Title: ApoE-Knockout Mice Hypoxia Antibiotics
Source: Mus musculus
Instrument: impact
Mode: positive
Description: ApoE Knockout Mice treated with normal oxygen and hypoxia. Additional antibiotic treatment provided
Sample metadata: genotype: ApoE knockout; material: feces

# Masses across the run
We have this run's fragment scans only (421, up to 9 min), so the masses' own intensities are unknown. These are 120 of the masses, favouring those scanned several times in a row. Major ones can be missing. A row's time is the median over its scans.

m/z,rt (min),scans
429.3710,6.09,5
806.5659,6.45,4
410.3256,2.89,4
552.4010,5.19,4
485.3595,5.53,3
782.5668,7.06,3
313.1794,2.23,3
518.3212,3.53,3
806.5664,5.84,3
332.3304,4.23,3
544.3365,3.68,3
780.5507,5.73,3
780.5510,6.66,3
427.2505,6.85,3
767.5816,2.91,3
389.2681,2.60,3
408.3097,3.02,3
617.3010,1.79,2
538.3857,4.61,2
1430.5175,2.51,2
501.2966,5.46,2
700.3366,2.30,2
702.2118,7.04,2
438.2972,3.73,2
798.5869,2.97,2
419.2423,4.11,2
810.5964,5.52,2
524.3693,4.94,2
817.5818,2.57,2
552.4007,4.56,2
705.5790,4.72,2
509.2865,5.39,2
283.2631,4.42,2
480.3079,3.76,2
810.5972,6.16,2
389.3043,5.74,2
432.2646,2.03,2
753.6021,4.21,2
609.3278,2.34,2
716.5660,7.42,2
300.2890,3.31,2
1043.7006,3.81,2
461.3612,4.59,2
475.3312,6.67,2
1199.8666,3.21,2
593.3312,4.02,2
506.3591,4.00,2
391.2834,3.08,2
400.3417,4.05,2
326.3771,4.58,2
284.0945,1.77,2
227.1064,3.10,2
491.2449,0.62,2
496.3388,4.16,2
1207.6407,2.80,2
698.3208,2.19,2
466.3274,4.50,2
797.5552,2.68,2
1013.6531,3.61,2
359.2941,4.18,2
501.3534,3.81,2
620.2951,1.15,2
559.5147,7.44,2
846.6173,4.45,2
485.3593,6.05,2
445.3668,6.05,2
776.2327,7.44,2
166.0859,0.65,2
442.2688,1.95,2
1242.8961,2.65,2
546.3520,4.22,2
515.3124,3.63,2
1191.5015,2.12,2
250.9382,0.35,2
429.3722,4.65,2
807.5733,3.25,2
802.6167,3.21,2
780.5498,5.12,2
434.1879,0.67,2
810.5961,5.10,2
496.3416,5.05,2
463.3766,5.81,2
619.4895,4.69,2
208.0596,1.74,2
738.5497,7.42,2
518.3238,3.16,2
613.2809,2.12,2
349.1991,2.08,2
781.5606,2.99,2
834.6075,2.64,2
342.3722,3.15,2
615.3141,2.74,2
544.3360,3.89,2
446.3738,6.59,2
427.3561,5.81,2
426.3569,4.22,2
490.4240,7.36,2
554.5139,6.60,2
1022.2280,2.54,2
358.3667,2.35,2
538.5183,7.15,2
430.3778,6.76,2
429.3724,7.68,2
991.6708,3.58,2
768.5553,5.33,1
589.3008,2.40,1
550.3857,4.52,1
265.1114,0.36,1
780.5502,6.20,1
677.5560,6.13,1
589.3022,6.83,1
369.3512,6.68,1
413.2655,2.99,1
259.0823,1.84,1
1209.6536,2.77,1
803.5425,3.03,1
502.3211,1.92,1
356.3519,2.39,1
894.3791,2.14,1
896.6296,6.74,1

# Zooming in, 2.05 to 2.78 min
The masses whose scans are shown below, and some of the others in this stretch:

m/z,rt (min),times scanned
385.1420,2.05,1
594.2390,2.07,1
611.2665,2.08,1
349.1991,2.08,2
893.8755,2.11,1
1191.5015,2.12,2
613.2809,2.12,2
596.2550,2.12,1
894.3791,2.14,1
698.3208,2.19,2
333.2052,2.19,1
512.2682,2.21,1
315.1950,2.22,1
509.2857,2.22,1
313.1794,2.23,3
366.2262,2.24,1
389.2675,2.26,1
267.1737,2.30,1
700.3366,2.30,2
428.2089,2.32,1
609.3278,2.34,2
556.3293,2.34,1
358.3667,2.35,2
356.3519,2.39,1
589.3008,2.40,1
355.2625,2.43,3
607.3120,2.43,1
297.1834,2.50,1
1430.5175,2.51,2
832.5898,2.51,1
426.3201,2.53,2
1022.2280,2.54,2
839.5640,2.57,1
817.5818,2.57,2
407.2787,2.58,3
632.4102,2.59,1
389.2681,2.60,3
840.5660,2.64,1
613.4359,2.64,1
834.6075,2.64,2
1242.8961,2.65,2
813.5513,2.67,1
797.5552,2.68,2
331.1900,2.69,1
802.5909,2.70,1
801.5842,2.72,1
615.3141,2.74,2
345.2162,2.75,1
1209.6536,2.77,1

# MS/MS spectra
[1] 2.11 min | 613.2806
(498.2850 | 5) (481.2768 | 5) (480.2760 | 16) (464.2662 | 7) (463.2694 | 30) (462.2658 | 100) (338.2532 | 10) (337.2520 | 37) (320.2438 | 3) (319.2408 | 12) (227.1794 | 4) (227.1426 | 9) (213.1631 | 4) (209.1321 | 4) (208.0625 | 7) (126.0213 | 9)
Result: [M+NH4]+ of C26H45NO10S2; a weak lead is 3-Sulfocholyltaurine, CC(CCC(=O)NCCS(=O)(=O)O)C1CCC2C3C(O)CC4CC(OS(=O)(=O)O)CCC4(C)C3CC(O)C12C or something close to it. Estimated probability 0.52. Likely class: Steroids and steroid derivatives.
Candidates for C26H45NO10S2 [M+NH4]+, with the chance of each:
  3-Sulfocholyltaurine, CC(CCC(=O)NCCS(=O)(=O)O)C1CCC2C3C(O)CC4CC(OS(=O)(=O)O)CCC4(C)C3CC(O)C12C 28%
  CC(CCC(=O)NCCS(=O)(=O)O)C1CCC2C3C(OS(=O)(=O)O)CC4CC(O)CCC4(C)C3CC(O)C12C 14%
  CC(CCC(=O)NCCS(=O)(=O)O)C1CCC2C3C(O)CC4CC(O)CCC4(C)C3CC(OS(=O)(=O)O)C12C (in silico) 3%
  none of these 55%
Annotated peaks:
  m/z 480.2760 C22H42NO10+
  m/z 464.2662 C22H42NO7S+
  m/z 462.2658 C22H40NO9+
  m/z 227.1426 C16H19O+
  m/z 213.1631 C16H21+
  m/z 209.1321 C16H17+
  m/z 208.0625 C7H14NO4S+
  m/z 126.0213 C2H8NO3S+

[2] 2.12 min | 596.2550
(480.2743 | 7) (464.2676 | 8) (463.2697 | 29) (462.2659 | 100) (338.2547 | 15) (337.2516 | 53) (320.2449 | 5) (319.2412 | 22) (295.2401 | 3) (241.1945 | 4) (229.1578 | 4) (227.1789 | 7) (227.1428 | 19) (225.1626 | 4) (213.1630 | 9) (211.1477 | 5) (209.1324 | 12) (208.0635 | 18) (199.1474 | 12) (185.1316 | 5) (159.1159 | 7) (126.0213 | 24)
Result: Comes out with scan 1, and the two masses fit one molecule, C26H45NO10S2, as [M+NH4]+ there and [M+H]+ here. [M+H]+ of C26H45NO10S2; a weak lead is 3-Sulfocholyltaurine, CC(CCC(=O)NCCS(=O)(=O)O)C1CCC2C3C(O)CC4CC(OS(=O)(=O)O)CCC4(C)C3CC(O)C12C or something close to it. Estimated probability 0.53. Likely class: Steroids and steroid derivatives.
Candidates for C26H45NO10S2 [M+H]+, with the chance of each:
  3-Sulfocholyltaurine, CC(CCC(=O)NCCS(=O)(=O)O)C1CCC2C3C(O)CC4CC(OS(=O)(=O)O)CCC4(C)C3CC(O)C12C 40%
  CC(CCC(=O)NCCS(=O)(=O)O)C1CCC2C3C(OS(=O)(=O)O)CC4CC(O)CCC4(C)C3CC(O)C12C 13%
  CC(CCC(=O)NCCS(=O)(=O)O)C1CCC2C3C(OS(=O)(=O)O)C(O)C4CC(O)CCC4(C)C3CCC12C 6%
  none of these 41%
Annotated peaks:
  m/z 462.2659 C22H40NO9+
  m/z 337.2516 C24H33O+
  m/z 319.2412 C24H31+
  m/z 229.1578 C16H21O+
  m/z 227.1789 C17H23+
  m/z 227.1428 C16H19O+
  m/z 213.1630 C16H21+
  m/z 211.1477 C16H19+
  m/z 209.1324 C16H17+
  m/z 208.0635 C7H14NO4S+
  m/z 199.1474 C15H19+
  m/z 185.1316 C14H17+
  m/z 159.1159 C12H15+
  m/z 126.0213 C2H8NO3S+

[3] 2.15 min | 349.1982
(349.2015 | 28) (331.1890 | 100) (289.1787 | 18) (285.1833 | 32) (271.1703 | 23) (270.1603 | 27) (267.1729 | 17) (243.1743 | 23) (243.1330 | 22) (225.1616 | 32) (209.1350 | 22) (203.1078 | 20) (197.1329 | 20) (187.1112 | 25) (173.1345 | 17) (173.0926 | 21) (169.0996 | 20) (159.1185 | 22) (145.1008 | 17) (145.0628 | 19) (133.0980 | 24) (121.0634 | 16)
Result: Small ions: 169.0996 C13H13+, 145.1008 C11H13+.

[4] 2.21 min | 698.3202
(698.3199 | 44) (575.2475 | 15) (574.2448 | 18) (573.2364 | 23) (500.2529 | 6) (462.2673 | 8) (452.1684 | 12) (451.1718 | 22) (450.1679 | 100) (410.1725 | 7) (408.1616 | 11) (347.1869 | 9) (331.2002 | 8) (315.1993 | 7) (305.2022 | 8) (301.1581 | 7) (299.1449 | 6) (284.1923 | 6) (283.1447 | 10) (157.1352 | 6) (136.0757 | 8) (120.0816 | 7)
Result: Likely formula C35H47N5O8S ([M+H]+, ion C35H48N5O8S+). A better scan would help confirm this. Estimated probability 0.79.
Annotated peaks:
  m/z 698.3199 precursor
  m/z 575.2475 C31H35N4O7+
  m/z 574.2448 C30H40NO8S+
  m/z 452.1684 C25H26NO7+
  m/z 450.1679 C21H28N3O6S+
  m/z 331.2002 C19H27N2O3+
  m/z 305.2022 C18H29N2S+
  m/z 284.1923 C9H26N5O5+
  m/z 136.0757 C8H10NO+

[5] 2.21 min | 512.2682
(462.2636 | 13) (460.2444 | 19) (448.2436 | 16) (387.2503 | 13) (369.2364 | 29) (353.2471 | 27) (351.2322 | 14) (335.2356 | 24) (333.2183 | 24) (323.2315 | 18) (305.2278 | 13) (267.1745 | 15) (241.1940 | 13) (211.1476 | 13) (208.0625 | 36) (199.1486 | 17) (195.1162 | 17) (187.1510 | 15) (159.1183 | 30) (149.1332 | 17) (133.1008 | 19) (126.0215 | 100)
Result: Best ion formula, uncertain: C26H42NO7S+. Estimated probability 0.80. Likely class: Steroids and steroid derivatives.
Annotated peaks:
  m/z 448.2436 C25H36O7+•
  m/z 387.2503 C24H35O4+
  m/z 353.2471 C24H33O2+
  m/z 351.2322 C21H35O2S+
  m/z 335.2356 C24H31O+
  m/z 333.2183 C24H29O+
  m/z 305.2278 C20H33S+
  m/z 241.1940 C18H25+
  m/z 211.1476 C16H19+
  m/z 208.0625 C7H14NO4S+
  m/z 195.1162 C15H15+
  m/z 187.1510 C11H23S+
  m/z 133.1008 C10H13+
  m/z 126.0215 C2H8NO3S+

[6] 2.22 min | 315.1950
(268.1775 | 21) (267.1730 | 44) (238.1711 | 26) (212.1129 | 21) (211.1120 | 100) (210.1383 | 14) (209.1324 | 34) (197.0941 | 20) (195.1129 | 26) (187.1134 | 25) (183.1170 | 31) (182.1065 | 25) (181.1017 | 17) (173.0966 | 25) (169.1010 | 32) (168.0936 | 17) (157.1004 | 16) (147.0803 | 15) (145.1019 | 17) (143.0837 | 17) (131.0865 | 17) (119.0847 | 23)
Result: Composition C20H27O3+; not identified further. A better scan would help confirm this.

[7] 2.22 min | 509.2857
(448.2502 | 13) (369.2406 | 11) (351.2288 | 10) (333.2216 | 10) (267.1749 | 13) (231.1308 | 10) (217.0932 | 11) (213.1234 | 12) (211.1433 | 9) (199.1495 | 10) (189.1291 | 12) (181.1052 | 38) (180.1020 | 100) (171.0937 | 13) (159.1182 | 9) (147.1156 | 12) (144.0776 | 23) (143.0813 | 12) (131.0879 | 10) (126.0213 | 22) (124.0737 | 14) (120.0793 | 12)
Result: Best ion formula, uncertain: C23H45N2O8S+. A better scan would help confirm this. Estimated probability 0.55.
Candidates for C23H44N2O8S [M+H]+, with the chance of each:
  C[N+](C)(C)CC(CC(=O)[O-])OC(=O)CCCCCCCCCCCCC(=O)NCCS(=O)(=O)O (in silico) 12%
  none of these 88%
Annotated peaks:
  m/z 369.2406 C16H37N2O5S+
  m/z 351.2288 C16H35N2O4S+
  m/z 333.2216 C21H33OS+
  m/z 211.1433 C11H19N2O2+
  m/z 189.1291 C10H21OS+
  m/z 180.1020 C10H14NO2+
  m/z 171.0937 C8H15N2S+
  m/z 147.1156 C11H15+
  m/z 143.0813 C6H11N2O2+
  m/z 131.0879 C7H15S+
  m/z 126.0213 C2H8NO3S+
  m/z 120.0793 C8H10N+

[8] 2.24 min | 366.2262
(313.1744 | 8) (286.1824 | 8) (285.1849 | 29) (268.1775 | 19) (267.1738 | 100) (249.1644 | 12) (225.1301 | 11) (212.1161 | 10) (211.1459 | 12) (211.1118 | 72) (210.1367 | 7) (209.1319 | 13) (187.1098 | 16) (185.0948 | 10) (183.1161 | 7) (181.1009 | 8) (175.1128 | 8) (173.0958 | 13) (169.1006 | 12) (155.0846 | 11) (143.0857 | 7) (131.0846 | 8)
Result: Likely formula C20H28O5 ([M+NH4]+, ion C20H32NO5+).

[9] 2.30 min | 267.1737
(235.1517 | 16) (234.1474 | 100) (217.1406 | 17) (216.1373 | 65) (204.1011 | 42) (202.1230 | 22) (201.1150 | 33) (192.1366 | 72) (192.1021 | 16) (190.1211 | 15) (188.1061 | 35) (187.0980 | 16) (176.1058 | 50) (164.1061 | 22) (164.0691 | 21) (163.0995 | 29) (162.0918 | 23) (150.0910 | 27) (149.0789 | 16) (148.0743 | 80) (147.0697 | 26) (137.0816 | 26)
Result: Best ion formula, uncertain: C19H23O+. A better scan would help confirm this. Much of the strong signal is not assigned to this ion.

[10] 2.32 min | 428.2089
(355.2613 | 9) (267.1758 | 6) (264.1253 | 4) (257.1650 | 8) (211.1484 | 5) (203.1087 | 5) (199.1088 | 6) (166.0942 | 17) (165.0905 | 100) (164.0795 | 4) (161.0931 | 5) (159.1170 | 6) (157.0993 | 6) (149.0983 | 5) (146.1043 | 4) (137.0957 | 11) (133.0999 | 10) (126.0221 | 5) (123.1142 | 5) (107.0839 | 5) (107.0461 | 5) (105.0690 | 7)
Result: Composition C21H34NO6S+; not identified further. Estimated probability 0.97. Likely class: Benzopyrans.
Annotated peaks:
  m/z 267.1758 C16H27OS+
  m/z 264.1253 C11H22NO4S+
  m/z 203.1087 C10H19O2S+
  m/z 165.0905 C10H13O2+
  m/z 159.1170 C12H15+
  m/z 149.0983 C7H17OS+
  m/z 137.0957 C9H13O+
  m/z 133.0999 C10H13+
  m/z 126.0221 C2H8NO3S+
  m/z 105.0690 C8H9+

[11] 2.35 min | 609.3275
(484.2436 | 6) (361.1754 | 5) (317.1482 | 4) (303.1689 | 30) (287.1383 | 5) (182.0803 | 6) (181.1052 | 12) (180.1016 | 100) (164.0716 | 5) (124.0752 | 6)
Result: Likely formula C33H44N4O7 ([M+H]+, ion C33H45N4O7+). Estimated probability 0.84.
Annotated peaks:
  m/z 361.1754 C19H25N2O5+
  m/z 317.1482 C17H21N2O4+
  m/z 303.1689 C17H23N2O3+
  m/z 287.1383 C16H19N2O3+
  m/z 182.0803 C9H12NO3+
  m/z 180.1016 C10H14NO2+
  m/z 124.0752 C7H10NO+

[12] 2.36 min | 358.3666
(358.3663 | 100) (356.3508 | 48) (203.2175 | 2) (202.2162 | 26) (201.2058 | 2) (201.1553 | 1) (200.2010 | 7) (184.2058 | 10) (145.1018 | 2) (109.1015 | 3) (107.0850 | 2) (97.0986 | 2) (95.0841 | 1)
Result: Likely formula C22H48NO2 ([M]+, ion C22H48NO2+).

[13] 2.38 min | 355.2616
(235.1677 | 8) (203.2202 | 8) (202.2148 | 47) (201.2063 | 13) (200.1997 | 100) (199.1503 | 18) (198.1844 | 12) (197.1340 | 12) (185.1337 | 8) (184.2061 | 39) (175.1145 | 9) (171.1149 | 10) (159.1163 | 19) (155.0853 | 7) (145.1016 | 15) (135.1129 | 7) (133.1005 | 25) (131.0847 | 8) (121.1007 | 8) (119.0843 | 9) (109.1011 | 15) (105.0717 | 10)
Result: Composition C24H35O2+; not identified further. A better scan would help confirm this. Much of the strong signal is not assigned to this ion.

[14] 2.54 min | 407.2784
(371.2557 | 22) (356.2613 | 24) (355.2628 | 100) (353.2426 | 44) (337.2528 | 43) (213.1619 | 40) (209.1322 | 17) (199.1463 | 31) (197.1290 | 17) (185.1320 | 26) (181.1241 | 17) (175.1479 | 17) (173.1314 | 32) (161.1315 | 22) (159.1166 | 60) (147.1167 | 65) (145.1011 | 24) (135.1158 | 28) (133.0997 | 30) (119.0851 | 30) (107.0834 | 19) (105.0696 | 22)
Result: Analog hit: Muricholic acid | CC(CCC(=O)O)C1CCC2C3C(O)C(O)C4CC(O)CCC4(C)C3CCC12C | [M+H-H2O]+ | delta +15.9949 | +O. Ion formula C24H39O5+. Likely change: an extra oxygen (hydroxylated or oxidized form). The link is tentative.
Annotated peaks:
  m/z 371.2557 C24H35O3+
  m/z 213.1619 C16H21+
  m/z 209.1322 C16H17+
  m/z 199.1463 C15H19+
  m/z 185.1320 C14H17+
  m/z 175.1479 C13H19+
  m/z 173.1314 C13H17+
  m/z 161.1315 C12H17+
  m/z 159.1166 C12H15+
  m/z 147.1167 C11H15+
  m/z 145.1011 C11H13+
  m/z 135.1158 C10H15+
  m/z 133.0997 C10H13+
  m/z 119.0851 C9H11+
  m/z 105.0696 C8H9+

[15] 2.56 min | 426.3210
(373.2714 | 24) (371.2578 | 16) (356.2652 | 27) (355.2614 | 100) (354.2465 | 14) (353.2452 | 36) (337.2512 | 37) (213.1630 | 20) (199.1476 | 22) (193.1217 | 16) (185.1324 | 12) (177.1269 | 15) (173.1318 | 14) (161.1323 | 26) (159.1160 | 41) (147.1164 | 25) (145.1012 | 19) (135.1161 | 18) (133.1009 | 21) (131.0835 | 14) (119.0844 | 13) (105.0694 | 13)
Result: [M+NH4]+ of C24H40O5, probably Muricholic acid, CC(CCC(=O)O)C1CCC2C3C(O)C(O)C4CC(O)CCC4(C)C3CCC12C. Estimated probability 0.70. Likely class: Steroids and steroid derivatives.
Candidates for C24H40O5 [M+NH4]+, with the chance of each:
  Muricholic acid, CC(CCC(=O)O)C1CCC2C3C(O)C(O)C4CC(O)CCC4(C)C3CCC12C 70%
  CC(CCC(=O)O)C1CCC2C3C(O)CC4CC(O)CCC4(C)C3C(O)CC12C 5%
  none of these 25%
Annotated peaks:
  m/z 373.2714 C24H37O3+
  m/z 355.2614 C24H35O2+
  m/z 337.2512 C24H33O+
  m/z 213.1630 C16H21+
  m/z 199.1476 C15H19+
  m/z 193.1217 C12H17O2+
  m/z 185.1324 C14H17+
  m/z 177.1269 C12H17O+
  m/z 173.1318 C13H17+
  m/z 161.1323 C12H17+
  m/z 159.1160 C12H15+
  m/z 147.1164 C11H15+
  m/z 145.1012 C11H13+
  m/z 135.1161 C10H15+
  m/z 133.1009 C10H13+
  m/z 119.0844 C9H11+
  m/z 105.0694 C8H9+

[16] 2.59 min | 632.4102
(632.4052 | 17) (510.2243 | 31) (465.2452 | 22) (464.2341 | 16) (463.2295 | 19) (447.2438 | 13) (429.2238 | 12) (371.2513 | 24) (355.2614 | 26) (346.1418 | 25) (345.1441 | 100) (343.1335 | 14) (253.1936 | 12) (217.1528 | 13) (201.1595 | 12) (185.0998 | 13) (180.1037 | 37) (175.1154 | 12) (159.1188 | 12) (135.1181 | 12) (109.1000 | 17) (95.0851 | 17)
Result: Small ions: 109.1000 C8H13+, 95.0851 C7H11+.

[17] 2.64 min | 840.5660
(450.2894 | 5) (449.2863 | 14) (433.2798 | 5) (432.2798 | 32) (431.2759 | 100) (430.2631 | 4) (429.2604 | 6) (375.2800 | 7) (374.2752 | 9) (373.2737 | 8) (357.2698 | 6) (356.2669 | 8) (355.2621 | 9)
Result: Composition C48H80NaO10+; not identified further. The selected precursor is its M+1 isotope peak. Estimated probability 0.92.

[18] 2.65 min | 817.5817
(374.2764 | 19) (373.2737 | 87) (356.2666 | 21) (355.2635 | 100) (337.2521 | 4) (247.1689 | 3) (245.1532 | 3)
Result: Appears at about the same time as scan 15, and together they fit one molecule, C24H40O5, as [M+NH4]+ there and [2M+H]+ here. The ion is then C48H81O10+.

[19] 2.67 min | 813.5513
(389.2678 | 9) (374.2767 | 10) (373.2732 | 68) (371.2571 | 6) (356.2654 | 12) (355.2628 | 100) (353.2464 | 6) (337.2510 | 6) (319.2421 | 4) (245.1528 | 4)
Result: Best ion formula, uncertain: C48H77O10+. A better scan would help confirm this. Estimated probability 0.87.
Candidates for C24H38O5 [2M+H]+, with the chance of each:
  CC(CCC(=O)O)C1CCC2C3C(O)C(=O)C4CC(O)CCC4(C)C3CCC12C 11%
  none of these 89%
Annotated peaks:
  m/z 389.2678 C24H37O4+
  m/z 373.2732 C24H37O3+
  m/z 371.2571 C24H35O3+
  m/z 355.2628 C24H35O2+
  m/z 353.2464 C24H33O2+
  m/z 337.2510 C24H33O+

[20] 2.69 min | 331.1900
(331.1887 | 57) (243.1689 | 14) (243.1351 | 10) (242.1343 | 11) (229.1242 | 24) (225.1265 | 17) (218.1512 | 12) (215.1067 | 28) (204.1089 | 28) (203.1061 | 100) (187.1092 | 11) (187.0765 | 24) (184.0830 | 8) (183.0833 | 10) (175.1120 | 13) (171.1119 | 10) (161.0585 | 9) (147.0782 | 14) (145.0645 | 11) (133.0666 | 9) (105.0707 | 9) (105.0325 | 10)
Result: Likely formula C20H26O4 ([M+H]+, ion C20H27O4+).

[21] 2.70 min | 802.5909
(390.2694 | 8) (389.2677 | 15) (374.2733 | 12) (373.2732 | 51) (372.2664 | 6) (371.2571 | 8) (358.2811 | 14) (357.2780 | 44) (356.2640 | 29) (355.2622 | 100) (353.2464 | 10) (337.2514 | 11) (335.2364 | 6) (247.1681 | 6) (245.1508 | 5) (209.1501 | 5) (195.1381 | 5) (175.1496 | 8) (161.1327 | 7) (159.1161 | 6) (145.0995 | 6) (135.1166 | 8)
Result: Best ion formula, uncertain: C48H81O9+. The selected precursor is its M+1 isotope peak. Estimated probability 0.71.

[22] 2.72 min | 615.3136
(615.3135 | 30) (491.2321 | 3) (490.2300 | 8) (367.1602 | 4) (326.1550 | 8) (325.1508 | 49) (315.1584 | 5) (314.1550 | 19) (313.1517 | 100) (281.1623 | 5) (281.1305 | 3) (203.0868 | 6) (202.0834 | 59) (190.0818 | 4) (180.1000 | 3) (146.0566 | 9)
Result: [M+Na]+ of C33H44N4O6, probably Urobilinogen, CCC1=C(C)C(Cc2[nH]c(Cc3[nH]c(CC4NC(=O)C(C)=C4CC)c(C)c3CCC(=O)O)c(CCC(=O)O)c2C)NC1=O. Estimated probability 0.72. Likely class: Tetrapyrroles and derivatives.
Candidates for C33H44N4O6 [M+Na]+, with the chance of each:
  Urobilinogen, CCC1=C(C)C(Cc2[nH]c(Cc3[nH]c(CC4NC(=O)C(C)=C4CC)c(C)c3CCC(=O)O)c(CCC(=O)O)c2C)NC1=O 72%
  CCC1=C(C)C(Cc2[nH]c(Cc3[nH]c(CC4NC(=O)C(CC)=C4C)c(C)c3CCC(=O)O)c(CCC(=O)O)c2C)NC1=O 8%
  none of these 20%
Annotated peaks:
  m/z 615.3135 precursor
  m/z 325.1508 C17H22N2NaO3+
  m/z 202.0834 C10H13NNaO2+
  m/z 146.0566 C7H9NNaO+

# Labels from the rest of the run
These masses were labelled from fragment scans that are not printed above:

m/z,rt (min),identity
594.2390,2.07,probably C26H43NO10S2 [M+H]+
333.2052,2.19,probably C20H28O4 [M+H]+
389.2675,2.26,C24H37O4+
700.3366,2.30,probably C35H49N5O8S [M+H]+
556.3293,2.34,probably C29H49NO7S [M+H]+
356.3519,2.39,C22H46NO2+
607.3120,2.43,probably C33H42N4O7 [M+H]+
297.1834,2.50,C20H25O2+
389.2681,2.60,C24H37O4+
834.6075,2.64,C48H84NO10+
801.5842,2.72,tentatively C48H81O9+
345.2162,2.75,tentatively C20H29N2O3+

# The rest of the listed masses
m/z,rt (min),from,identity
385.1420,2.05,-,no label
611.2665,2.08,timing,probably [M+NH4]+ of the molecule that gives 594.2390 (C26H43NO10S2)
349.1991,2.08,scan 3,no label
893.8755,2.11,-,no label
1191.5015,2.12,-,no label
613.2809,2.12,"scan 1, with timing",probably [M+NH4]+ of the molecule that gives 596.2550 (tentatively 3-Sulfocholyltaurine or an isomer)
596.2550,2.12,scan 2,"tentatively 3-Sulfocholyltaurine or an isomer, C26H45NO10S2 [M+H]+"
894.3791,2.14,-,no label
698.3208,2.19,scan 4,probably C35H47N5O8S [M+H]+
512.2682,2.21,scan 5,tentatively C26H42NO7S+
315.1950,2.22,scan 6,probably C20H27O3+
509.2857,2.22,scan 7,tentatively C23H45N2O8S+
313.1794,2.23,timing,probably [M+H-2H2O]+ of the molecule that gives 366.2262 (C20H28O5)
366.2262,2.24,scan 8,probably C20H28O5 [M+NH4]+
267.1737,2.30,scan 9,tentatively C19H23O+ (the spectrum may be mixed)
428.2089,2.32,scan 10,C21H34NO6S+
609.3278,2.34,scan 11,probably C33H44N4O7 [M+H]+
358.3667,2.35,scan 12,probably C22H48NO2 [M]+
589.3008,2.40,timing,probably [M+H-H2O]+ of the molecule that gives 607.3120 (C33H42N4O7)
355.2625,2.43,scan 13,probably C24H35O2+ (the spectrum may be mixed)
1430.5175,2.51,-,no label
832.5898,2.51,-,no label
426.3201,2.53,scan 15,"likely Muricholic acid, C24H40O5 [M+NH4]+"
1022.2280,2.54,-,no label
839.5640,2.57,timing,probably [2M+Na]+ of the molecule that gives 426.3201 (likely Muricholic acid)
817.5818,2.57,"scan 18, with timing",probably [2M+H]+ of the molecule that gives 426.3201 (likely Muricholic acid)
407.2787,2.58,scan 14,C24H39O5+
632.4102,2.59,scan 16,no label
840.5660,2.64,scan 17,perhaps an isotope peak of C48H80NaO10+
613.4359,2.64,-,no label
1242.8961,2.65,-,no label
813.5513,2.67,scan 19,tentatively C48H77O10+
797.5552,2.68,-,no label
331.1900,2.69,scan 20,probably C20H26O4 [M+H]+
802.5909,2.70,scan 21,perhaps an isotope peak of C48H81O9+
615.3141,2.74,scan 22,"likely Urobilinogen, C33H44N4O6 [M+Na]+"
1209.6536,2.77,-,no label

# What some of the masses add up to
- At 2.07 min, 2 masses probably come from one molecule, C26H43NO10S2: 594.2390 [M+H]+ and 611.2665 [M+NH4]+.
- At 2.12 min, 2 masses probably come from one molecule, tentatively 3-Sulfocholyltaurine or an isomer (C26H45NO10S2): 596.2550 [M+H]+ and 613.2809 [M+NH4]+.
- At 2.24 min, 2 masses probably come from one molecule, C20H28O5: 366.2262 [M+NH4]+ and 313.1794 [M+H-2H2O]+.
- At 2.43 min, 2 masses probably come from one molecule, C33H42N4O7: 607.3120 [M+H]+ and 589.3008 [M+H-H2O]+.
- At 2.53 min, 3 masses probably come from one molecule, likely Muricholic acid (C24H40O5): 426.3201 [M+NH4]+, 817.5818 [2M+H]+ and 839.5640 [2M+Na]+.